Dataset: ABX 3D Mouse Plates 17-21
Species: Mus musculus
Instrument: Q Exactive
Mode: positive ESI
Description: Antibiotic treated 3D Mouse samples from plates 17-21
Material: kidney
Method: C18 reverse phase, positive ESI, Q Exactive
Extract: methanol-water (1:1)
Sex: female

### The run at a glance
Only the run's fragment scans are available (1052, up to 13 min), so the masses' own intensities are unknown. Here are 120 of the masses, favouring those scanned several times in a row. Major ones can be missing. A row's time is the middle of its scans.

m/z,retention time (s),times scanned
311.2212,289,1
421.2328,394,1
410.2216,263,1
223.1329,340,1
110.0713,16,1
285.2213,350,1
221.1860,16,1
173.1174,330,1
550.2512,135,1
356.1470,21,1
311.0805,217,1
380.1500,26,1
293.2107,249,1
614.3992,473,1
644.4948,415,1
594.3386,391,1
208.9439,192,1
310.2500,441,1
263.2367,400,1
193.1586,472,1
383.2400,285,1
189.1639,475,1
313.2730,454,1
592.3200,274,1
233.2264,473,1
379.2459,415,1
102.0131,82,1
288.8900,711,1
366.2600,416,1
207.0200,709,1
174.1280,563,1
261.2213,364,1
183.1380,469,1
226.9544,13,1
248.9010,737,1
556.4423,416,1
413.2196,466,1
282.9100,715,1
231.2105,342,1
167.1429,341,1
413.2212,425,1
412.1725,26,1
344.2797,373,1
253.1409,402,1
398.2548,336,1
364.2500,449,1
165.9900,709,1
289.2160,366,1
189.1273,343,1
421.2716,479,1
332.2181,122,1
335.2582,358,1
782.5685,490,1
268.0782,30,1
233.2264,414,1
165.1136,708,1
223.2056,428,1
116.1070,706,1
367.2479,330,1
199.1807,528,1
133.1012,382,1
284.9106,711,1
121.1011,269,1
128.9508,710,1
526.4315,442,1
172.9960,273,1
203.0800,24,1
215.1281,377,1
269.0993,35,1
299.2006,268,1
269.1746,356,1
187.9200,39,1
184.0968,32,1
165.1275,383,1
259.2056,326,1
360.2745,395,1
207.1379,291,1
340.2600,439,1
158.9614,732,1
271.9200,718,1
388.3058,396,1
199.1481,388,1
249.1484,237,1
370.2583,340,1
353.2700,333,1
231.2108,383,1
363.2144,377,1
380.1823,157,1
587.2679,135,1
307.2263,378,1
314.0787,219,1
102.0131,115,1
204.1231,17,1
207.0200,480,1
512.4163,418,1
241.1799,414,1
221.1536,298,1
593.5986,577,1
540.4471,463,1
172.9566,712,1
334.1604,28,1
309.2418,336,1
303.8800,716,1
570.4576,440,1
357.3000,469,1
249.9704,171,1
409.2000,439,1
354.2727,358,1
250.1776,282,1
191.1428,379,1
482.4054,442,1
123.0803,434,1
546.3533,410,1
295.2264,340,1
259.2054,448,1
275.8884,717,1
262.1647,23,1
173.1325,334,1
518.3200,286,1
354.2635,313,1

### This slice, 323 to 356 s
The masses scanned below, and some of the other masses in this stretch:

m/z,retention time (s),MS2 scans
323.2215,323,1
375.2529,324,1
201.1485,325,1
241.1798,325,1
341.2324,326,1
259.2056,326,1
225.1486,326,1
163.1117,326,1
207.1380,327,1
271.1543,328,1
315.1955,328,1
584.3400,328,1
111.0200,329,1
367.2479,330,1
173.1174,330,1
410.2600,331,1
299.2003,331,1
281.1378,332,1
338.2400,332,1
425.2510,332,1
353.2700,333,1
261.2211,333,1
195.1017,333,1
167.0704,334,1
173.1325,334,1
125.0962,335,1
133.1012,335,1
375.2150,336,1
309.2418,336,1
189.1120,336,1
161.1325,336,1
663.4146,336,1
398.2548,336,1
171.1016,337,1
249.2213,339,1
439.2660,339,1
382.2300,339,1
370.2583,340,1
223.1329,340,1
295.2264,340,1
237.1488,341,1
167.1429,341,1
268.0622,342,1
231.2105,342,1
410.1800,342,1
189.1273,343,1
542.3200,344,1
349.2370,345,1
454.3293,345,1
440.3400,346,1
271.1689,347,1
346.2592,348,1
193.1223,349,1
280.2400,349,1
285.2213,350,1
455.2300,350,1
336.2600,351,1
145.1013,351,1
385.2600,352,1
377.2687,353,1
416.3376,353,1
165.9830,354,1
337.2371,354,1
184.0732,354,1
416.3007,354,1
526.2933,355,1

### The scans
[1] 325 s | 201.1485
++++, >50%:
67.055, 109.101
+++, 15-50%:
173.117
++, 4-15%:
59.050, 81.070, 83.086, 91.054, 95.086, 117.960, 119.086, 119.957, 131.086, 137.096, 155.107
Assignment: Likely formula C11H20O3 ([M+H]+, ion C11H21O3+).
Peaks:
- 173.117 C9H17O3+ (C2H4 lost)
- 155.107 C9H15O2+ (C2H6O lost)
- 137.096 C9H13O+
- 131.086 C10H11+
- 119.086 C9H11+
- 109.101 C8H13+ (C3H8O3 lost)
- 95.086 C7H11+ (C4H10O3 lost)
- 91.054 C7H7+
- 83.086 C6H11+ (C5H10O3 lost)
- 81.070 C6H9+ (C5H12O3 lost)
- 67.055 C5H7+ (C6H14O3 lost)
- 59.050 C3H7O+ (C8H14O2 lost)
Possible structures for C11H20O3 [M+H]+ (probability):
- Ethyl 9-oxononanoate, CCOC(=O)CCCCCCCC=O, p=20%
- something else, p=80%

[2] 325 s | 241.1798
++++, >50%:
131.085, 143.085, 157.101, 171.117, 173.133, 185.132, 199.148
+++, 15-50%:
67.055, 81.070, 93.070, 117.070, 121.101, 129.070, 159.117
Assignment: Best ion formula, uncertain: C14H25O3+.
Peaks:
- 173.133 C13H17+
- 171.117 C13H15+
- 159.117 C12H15+
- 157.101 C12H13+
- 143.085 C11H11+
- 131.085 C10H11+
- 129.070 C10H9+
- 121.101 C9H13+ (C5H12O3 lost)
- 117.070 C9H9+
- 93.070 C7H9+ (C7H16O3 lost)
- 81.070 C6H9+ (C8H16O3 lost)
- 67.055 C5H7+ (C9H18O3 lost)

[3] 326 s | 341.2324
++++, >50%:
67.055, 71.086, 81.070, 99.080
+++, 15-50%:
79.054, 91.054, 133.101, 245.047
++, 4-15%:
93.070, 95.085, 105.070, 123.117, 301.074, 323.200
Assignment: Ion formula C19H33O5+; adduct and structure open. This ion alone may not settle the call.
Peaks:
- 133.101 C10H13+
- 123.117 C9H15+
- 105.070 C8H9+
- 99.080 C6H11O+
- 95.085 C7H11+
- 93.070 C7H9+
- 91.054 C7H7+
- 81.070 C6H9+
- 79.054 C6H7+
- 71.086 C5H11+
- 67.055 C5H7+

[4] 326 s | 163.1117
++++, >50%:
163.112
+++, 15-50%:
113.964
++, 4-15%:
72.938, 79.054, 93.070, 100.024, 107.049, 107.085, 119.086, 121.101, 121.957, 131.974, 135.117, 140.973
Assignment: Ion formula C11H15O+; adduct and structure open.
Peaks:
- 163.112 precursor
- 135.117 C10H15+ (CO lost)
- 121.101 C9H13+ (C2H2O lost)
- 119.086 C9H11+ (C2H4O lost)
- 107.085 C8H11+ (C3H4O lost)
- 107.049 C7H7O+ (C4H8 lost)
- 93.070 C7H9+ (C4H6O lost)
- 79.054 C6H7+ (C5H8O lost)

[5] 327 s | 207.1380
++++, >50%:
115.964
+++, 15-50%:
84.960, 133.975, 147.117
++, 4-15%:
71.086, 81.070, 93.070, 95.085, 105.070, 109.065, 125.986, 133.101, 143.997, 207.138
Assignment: Best ion formula, uncertain: C13H19O2+. Some main peaks are unassigned, so the spectrum may be mixed.

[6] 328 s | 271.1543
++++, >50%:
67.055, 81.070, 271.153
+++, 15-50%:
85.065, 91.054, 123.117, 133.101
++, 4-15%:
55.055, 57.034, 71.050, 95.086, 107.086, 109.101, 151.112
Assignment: Best ion formula, uncertain: C14H23O5+.
Peaks:
- 271.153 precursor
- 151.112 C10H15O+ (C4H8O4 lost)
- 133.101 C10H13+ (C4H10O5 lost)
- 123.117 C9H15+ (C5H8O5 lost)
- 109.101 C8H13+ (C6H10O5 lost)
- 107.086 C8H11+ (C6H12O5 lost)
- 95.086 C7H11+ (C7H12O5 lost)
- 91.054 C7H7+ (C7H16O5 lost)
- 85.065 C5H9O+ (C9H14O4 lost)
- 81.070 C6H9+ (C8H14O5 lost)
- 71.050 C4H7O+
- 67.055 C5H7+
- 57.034 C3H5O+
- 55.055 C4H7+

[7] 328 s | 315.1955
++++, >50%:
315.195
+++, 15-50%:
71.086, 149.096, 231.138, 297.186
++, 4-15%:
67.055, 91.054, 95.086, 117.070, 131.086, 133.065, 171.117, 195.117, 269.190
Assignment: Ion formula C20H27O3+; adduct and structure open.
Peaks:
- 315.195 precursor
- 297.186 C20H25O2+ (H2O lost)
- 269.190 C19H25O+ (CH2O2 lost)
- 231.138 C15H19O2+ (C5H8O lost)
- 195.117 C15H15+ (C5H12O3 lost)
- 171.117 C13H15+ (C7H12O3 lost)
- 149.096 C10H13O+ (C10H14O2 lost)
- 133.065 C9H9O+ (C11H18O2 lost)
- 131.086 C10H11+ (C10H16O3 lost)
- 117.070 C9H9+ (C11H18O3 lost)
- 95.086 C7H11+
- 91.054 C7H7+
- 71.086 C5H11+
- 67.055 C5H7+

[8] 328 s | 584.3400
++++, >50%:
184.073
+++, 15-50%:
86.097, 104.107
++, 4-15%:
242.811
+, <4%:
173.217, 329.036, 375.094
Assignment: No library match. Tentative formulas, best first: C28H51NNaO10+ 0.12. Fragments with one fitting formula: 104.107 C5H14NO+, 86.097 C5H12N+.

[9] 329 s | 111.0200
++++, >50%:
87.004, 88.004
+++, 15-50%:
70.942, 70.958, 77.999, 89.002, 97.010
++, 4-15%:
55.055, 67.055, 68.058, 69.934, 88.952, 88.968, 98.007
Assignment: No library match. No formula scored well.

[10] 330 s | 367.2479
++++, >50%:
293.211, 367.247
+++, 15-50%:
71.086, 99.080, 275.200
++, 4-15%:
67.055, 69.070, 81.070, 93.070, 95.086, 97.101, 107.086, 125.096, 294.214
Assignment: Best ion formula, uncertain: C21H35O5+.
Peaks:
- 367.247 precursor
- 293.211 C18H29O3+ (C3H6O2 lost)
- 275.200 C18H27O2+ (C3H8O3 lost)
- 125.096 C8H13O+
- 107.086 C8H11+
- 99.080 C6H11O+
- 97.101 C7H13+
- 95.086 C7H11+
- 93.070 C7H9+
- 81.070 C6H9+
- 71.086 C5H11+
- 69.070 C5H9+
- 67.055 C5H7+

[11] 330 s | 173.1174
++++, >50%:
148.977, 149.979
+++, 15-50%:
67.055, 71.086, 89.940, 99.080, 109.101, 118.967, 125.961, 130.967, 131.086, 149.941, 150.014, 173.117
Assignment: Best ion formula, uncertain: C9H17O3+. This scan alone may not settle the call. Some main peaks are unassigned, so the spectrum may be mixed.

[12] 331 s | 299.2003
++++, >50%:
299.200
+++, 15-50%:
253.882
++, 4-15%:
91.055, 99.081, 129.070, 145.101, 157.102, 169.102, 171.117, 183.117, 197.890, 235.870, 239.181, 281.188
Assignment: Best ion formula, uncertain: C20H27O2+.
Peaks:
- 299.200 precursor
- 183.117 C14H15+ (C6H12O2 lost)
- 171.117 C13H15+ (C7H12O2 lost)
- 169.102 C13H13+ (C7H14O2 lost)
- 157.102 C12H13+ (C8H14O2 lost)
- 145.101 C11H13+ (C9H14O2 lost)
- 129.070 C10H9+ (C10H18O2 lost)
- 99.081 C6H11O+
- 91.055 C7H7+

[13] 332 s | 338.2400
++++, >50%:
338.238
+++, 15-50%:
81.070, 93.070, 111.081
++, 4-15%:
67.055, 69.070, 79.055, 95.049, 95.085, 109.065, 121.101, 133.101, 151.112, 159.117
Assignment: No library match. No formula scored well. Fragments with one fitting formula: 133.101 C10H13+, 121.101 C9H13+, 111.081 C7H11O+, 109.065 C7H9O+, 95.085 C7H11+, 95.049 C6H7O+, 93.070 C7H9+, 81.070 C6H9+, 79.055 C6H7+, 69.070 C5H9+, 67.055 C5H7+.

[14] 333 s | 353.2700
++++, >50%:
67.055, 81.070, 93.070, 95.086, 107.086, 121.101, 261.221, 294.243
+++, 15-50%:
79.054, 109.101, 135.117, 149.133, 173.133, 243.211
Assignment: A weak lead: MG 18:3, C21H36O4, [M+H]+.
Peaks:
- 261.221 C18H29O+ (C3H8O3 lost)
- 243.211 C18H27+
- 173.133 C13H17+
- 149.133 C11H17+
- 135.117 C10H15+
- 121.101 C9H13+
- 109.101 C8H13+
- 107.086 C8H11+
- 95.086 C7H11+
- 93.070 C7H9+
- 81.070 C6H9+
- 79.054 C6H7+
- 67.055 C5H7+

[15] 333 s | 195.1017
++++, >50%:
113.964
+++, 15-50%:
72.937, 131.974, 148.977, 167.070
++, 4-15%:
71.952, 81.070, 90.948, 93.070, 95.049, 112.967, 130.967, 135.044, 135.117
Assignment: Likely formula C11H14O3 ([M+H]+, ion C11H15O3+). Some main peaks are unassigned, so the spectrum may be mixed.

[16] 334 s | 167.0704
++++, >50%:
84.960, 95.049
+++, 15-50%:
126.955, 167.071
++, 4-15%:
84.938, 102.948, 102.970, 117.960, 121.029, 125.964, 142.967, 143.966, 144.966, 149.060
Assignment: Ion formula C9H11O3+; adduct and structure open. May be an in-source fragment. Some main peaks are unassigned, so the spectrum may be mixed.

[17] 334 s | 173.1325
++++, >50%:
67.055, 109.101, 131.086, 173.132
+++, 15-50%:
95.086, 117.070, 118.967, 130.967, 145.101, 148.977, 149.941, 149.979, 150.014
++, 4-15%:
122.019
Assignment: Ion formula C13H17+; adduct and structure open. This scan alone may not settle the call.
Peaks:
- 173.132 precursor
- 145.101 C11H13+ (C2H4 lost)
- 131.086 C10H11+ (C3H6 lost)
- 117.070 C9H9+ (C4H8 lost)
- 109.101 C8H13+ (C5H4 lost)
- 95.086 C7H11+ (C6H6 lost)
- 67.055 C5H7+ (C8H10 lost)
Possible structures for C13H18O [M+H-H2O]+ (probability):
- 1,4,4-trimethyl-2,3-dihydronaphthalen-1-ol, CC1(C)CCC(C)(O)c2ccccc21, p=9%
- 2-(5,6,7,8-tetrahydronaphthalen-2-yl)propan-2-ol, CC(C)(O)c1ccc2c(c1)CCCC2, p=4%
- 4-(4-propan-2-ylphenyl)but-3-en-2-ol, CC(O)C=Cc1ccc(C(C)C)cc1, p=4%
- 2,2,3,3-tetramethyl-1H-inden-1-ol, CC1(C)c2ccccc2C(O)C1(C)C, p=3%
- something else, p=80%

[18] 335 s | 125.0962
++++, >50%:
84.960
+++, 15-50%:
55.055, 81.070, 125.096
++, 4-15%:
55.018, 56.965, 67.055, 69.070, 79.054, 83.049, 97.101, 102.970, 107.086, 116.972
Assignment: Ion formula C8H13O+; adduct and structure open. Some main peaks are unassigned, so the spectrum may be mixed.

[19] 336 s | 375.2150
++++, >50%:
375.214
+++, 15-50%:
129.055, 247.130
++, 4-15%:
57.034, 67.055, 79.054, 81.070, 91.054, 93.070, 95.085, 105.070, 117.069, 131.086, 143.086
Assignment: Best ion formula, uncertain: C20H32NaO5+. This scan alone may not settle the call.
Peaks:
- 375.214 precursor
- 247.130 C13H20NaO3+ (C7H12O2 lost)
- 143.086 C11H11+
- 131.086 C10H11+
- 129.055 C6H9O3+
- 117.069 C9H9+
- 105.070 C8H9+
- 95.085 C7H11+
- 93.070 C7H9+
- 91.054 C7H7+
- 81.070 C6H9+
- 79.054 C6H7+
- 67.055 C5H7+
- 57.034 C3H5O+
Possible structures for C20H32O5 [M+Na]+ (probability):
- Thromboxane A2, CCCCCC(O)C=CC1OC2CC(O2)C1CC=CCCCC(=O)O, p=21%
- Levuglandin D2, CCCCCC(O)C=CC(C(C)=O)C(C=O)CC=CCCCC(=O)O, p=3%
- CCCCCC=CC=CC1CC(C(O)CC=CCCCC(=O)O)OO1, p=3%
- something else, p=73%

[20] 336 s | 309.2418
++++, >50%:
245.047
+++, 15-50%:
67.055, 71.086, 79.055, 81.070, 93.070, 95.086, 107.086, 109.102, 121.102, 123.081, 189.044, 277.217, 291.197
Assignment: Best ion formula, uncertain: C19H33O3+.
Peaks:
- 277.217 C18H29O2+ (CH4O lost)
- 123.081 C8H11O+ (C11H22O2 lost)
- 121.102 C9H13+ (C10H20O3 lost)
- 109.102 C8H13+
- 107.086 C8H11+
- 95.086 C7H11+
- 93.070 C7H9+
- 81.070 C6H9+
- 79.055 C6H7+
- 71.086 C5H11+
- 67.055 C5H7+

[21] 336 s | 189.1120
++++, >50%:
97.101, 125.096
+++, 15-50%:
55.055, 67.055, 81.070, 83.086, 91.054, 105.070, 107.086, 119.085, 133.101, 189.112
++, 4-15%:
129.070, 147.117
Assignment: Likely formula C9H16O4 ([M+H]+, ion C9H17O4+). Class: Fatty Acyls.
Peaks:
- 189.112 precursor
- 125.096 C8H13O+ (CH2O2 + H2O lost)
- 107.086 C8H11+
- 105.070 C8H9+
- 97.101 C7H13+ (C2H4O4 lost)
- 91.054 C7H7+
- 83.086 C6H11+ (C3H6O4 lost)
- 81.070 C6H9+ (C3H8O4 lost)
- 67.055 C5H7+ (C4H10O4 lost)
- 55.055 C4H7+ (C5H10O4 lost)
Possible structures for C9H16O4 [M+H]+ (probability):
- Azelaic acid, O=C(O)CCCCCCCC(=O)O, p=48%
- 3-ethylheptanedioic acid, CCC(CCCC(=O)O)CC(=O)O, p=3%
- 3,4-dimethylheptanedioic acid, CC(CCC(=O)O)C(C)CC(=O)O, p=3%
- something else, p=46%

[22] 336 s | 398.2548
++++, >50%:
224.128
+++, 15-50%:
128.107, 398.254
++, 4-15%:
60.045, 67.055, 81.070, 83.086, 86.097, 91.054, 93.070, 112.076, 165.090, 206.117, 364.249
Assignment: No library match. Tentative formulas, best first: C21H36NO6+ 0.46. Fragments with one fitting formula: 128.107 C7H14NO+, 112.076 C6H10NO+, 93.070 C7H9+, 91.054 C7H7+, 86.097 C5H12N+, 83.086 C6H11+, 81.070 C6H9+, 67.055 C5H7+, 60.045 C2H6NO+.

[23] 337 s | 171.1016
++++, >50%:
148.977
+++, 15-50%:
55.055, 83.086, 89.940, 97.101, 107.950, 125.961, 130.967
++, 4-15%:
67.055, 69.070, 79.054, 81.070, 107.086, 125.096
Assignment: Ion formula C9H15O3+; adduct and structure open. This ion alone may not settle the call. Some main peaks are unassigned, so the spectrum may be mixed.

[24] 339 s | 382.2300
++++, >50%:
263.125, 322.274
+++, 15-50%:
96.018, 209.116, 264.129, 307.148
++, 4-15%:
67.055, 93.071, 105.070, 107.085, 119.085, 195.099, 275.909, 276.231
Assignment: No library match. No formula scored well. Fragments with one fitting formula: 119.085 C9H11+, 107.085 C8H11+, 105.070 C8H9+, 67.055 C5H7+.

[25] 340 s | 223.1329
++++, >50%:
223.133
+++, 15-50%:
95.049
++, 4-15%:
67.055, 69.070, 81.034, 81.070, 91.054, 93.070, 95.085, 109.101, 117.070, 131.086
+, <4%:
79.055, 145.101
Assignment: Ion formula C13H19O3+; adduct and structure open.
Peaks:
- 223.133 precursor
- 145.101 C11H13+ (C2H6O3 lost)
- 131.086 C10H11+ (C3H8O3 lost)
- 117.070 C9H9+ (C4H10O3 lost)
- 109.101 C8H13+ (C5H6O3 lost)
- 95.085 C7H11+ (C6H8O3 lost)
- 95.049 C6H7O+ (C7H12O2 lost)
- 93.070 C7H9+ (C6H10O3 lost)
- 91.054 C7H7+ (C6H12O3 lost)
- 81.070 C6H9+ (C7H10O3 lost)
- 81.034 C5H5O+ (C8H14O2 lost)
- 79.055 C6H7+ (C7H12O3 lost)
- 69.070 C5H9+ (C8H10O3 lost)
- 67.055 C5H7+ (C8H12O3 lost)

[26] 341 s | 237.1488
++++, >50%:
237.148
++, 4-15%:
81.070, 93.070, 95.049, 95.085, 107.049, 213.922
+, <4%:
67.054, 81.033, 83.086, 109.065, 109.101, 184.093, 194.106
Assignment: Ion formula C14H21O3+; adduct and structure open.
Peaks:
- 237.148 precursor
- 109.101 C8H13+ (C6H8O3 lost)
- 109.065 C7H9O+ (C7H12O2 lost)
- 107.049 C7H7O+ (C7H14O2 lost)
- 95.085 C7H11+ (C7H10O3 lost)
- 95.049 C6H7O+ (C8H14O2 lost)
- 93.070 C7H9+ (C7H12O3 lost)
- 83.086 C6H11+ (C8H10O3 lost)
- 81.070 C6H9+ (C8H12O3 lost)
- 81.033 C5H5O+ (C9H16O2 lost)
- 67.054 C5H7+ (C9H14O3 lost)

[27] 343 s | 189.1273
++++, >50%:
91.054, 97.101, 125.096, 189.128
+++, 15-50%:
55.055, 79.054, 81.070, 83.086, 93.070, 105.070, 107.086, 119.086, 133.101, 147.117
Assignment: Ion formula C13H17O+; adduct and structure open.
Peaks:
- 189.128 precursor
- 147.117 C11H15+ (C2H2O lost)
- 133.101 C10H13+ (C3H4O lost)
- 125.096 C8H13O+ (C5H4 lost)
- 119.086 C9H11+ (C4H6O lost)
- 107.086 C8H11+ (C5H6O lost)
- 105.070 C8H9+ (C5H8O lost)
- 97.101 C7H13+ (C6H4O lost)
- 93.070 C7H9+ (C6H8O lost)
- 91.054 C7H7+ (C6H10O lost)
- 83.086 C6H11+ (C7H6O lost)
- 81.070 C6H9+ (C7H8O lost)
- 79.054 C6H7+ (C7H10O lost)
- 55.055 C4H7+ (C9H10O lost)

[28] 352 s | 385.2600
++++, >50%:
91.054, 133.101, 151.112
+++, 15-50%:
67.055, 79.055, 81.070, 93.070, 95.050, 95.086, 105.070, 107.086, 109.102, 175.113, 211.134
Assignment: Ion formula C21H37O6+; adduct and structure open.
Peaks:
- 211.134 C12H19O3+ (C9H18O3 lost)
- 175.113 C12H15O+
- 151.112 C10H15O+
- 133.101 C10H13+
- 109.102 C8H13+
- 107.086 C8H11+
- 105.070 C8H9+
- 95.086 C7H11+
- 95.050 C6H7O+
- 93.070 C7H9+
- 91.054 C7H7+
- 81.070 C6H9+
- 79.055 C6H7+
- 67.055 C5H7+

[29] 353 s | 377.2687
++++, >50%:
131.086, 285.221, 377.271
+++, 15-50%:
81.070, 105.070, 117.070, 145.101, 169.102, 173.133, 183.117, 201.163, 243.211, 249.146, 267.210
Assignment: Ion formula C23H37O4+; adduct and structure open.
Peaks:
- 377.271 precursor
- 285.221 C20H29O+ (C3H8O3 lost)
- 267.210 C20H27+
- 243.211 C18H27+ (C5H10O4 lost)
- 201.163 C15H21+ (C8H16O4 lost)
- 183.117 C14H15+
- 173.133 C13H17+
- 169.102 C13H13+
- 145.101 C11H13+
- 131.086 C10H11+
- 117.070 C9H9+
- 105.070 C8H9+
- 81.070 C6H9+

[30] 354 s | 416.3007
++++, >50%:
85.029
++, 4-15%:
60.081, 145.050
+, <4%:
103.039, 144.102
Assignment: acylcarnitine; CAR 15:1;O2; C22H41NO6; [M+H]+.
Peaks:
- 145.050 C6H9O4+
- 85.029 C4H5O2+
- 60.081 C3H10N+

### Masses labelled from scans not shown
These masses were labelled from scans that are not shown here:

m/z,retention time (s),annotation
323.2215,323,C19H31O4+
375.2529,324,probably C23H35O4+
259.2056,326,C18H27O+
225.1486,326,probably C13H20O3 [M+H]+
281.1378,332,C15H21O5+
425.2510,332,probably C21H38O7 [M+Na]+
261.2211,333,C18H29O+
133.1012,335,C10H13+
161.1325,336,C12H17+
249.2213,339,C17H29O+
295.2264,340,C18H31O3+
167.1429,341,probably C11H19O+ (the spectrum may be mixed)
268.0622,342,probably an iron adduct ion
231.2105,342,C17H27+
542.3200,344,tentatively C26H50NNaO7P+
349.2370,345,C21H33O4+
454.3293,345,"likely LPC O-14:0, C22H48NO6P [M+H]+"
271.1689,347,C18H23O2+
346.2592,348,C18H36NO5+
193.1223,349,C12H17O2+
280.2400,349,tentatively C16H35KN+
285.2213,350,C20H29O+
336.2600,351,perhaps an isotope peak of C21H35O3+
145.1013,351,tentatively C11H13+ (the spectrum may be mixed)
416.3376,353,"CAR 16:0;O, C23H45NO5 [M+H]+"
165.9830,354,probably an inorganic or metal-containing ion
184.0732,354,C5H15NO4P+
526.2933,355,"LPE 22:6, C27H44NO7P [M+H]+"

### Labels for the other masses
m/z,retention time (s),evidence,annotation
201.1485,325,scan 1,probably C11H20O3 [M+H]+
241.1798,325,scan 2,tentatively C14H25O3+
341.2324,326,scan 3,probably C19H33O5+
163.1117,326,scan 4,C11H15O+
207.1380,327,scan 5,tentatively C13H19O2+ (the spectrum may be mixed)
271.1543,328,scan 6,tentatively C14H23O5+
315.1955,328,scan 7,C20H27O3+
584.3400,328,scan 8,no label
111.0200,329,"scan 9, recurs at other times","no label (perhaps background, or a peak's tail)"
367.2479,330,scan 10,tentatively C21H35O5+
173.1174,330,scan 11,tentatively C9H17O3+ (the spectrum may be mixed)
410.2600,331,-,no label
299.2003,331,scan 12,tentatively C20H27O2+
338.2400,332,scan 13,no label
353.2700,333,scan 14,"tentatively MG 18:3, C21H36O4 [M+H]+"
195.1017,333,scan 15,probably C11H14O3 [M+H]+ (the spectrum may be mixed)
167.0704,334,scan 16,probably C9H11O3+ (the spectrum may be mixed)
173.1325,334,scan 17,probably C13H17+
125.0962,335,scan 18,probably C8H13O+ (the spectrum may be mixed)
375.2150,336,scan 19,tentatively C20H32NaO5+
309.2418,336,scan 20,tentatively C19H33O3+
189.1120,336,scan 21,probably C9H16O4 [M+H]+
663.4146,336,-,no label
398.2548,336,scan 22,no label
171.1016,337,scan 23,probably C9H15O3+ (the spectrum may be mixed)
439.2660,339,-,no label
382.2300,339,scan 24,no label
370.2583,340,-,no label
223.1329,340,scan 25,C13H19O3+
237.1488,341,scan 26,C14H21O3+
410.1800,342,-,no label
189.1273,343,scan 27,C13H17O+
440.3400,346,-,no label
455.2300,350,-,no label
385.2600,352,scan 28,C21H37O6+
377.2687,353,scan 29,C23H37O4+
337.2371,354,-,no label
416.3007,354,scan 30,"CAR 15:1;O2, C22H41NO6 [M+H]+"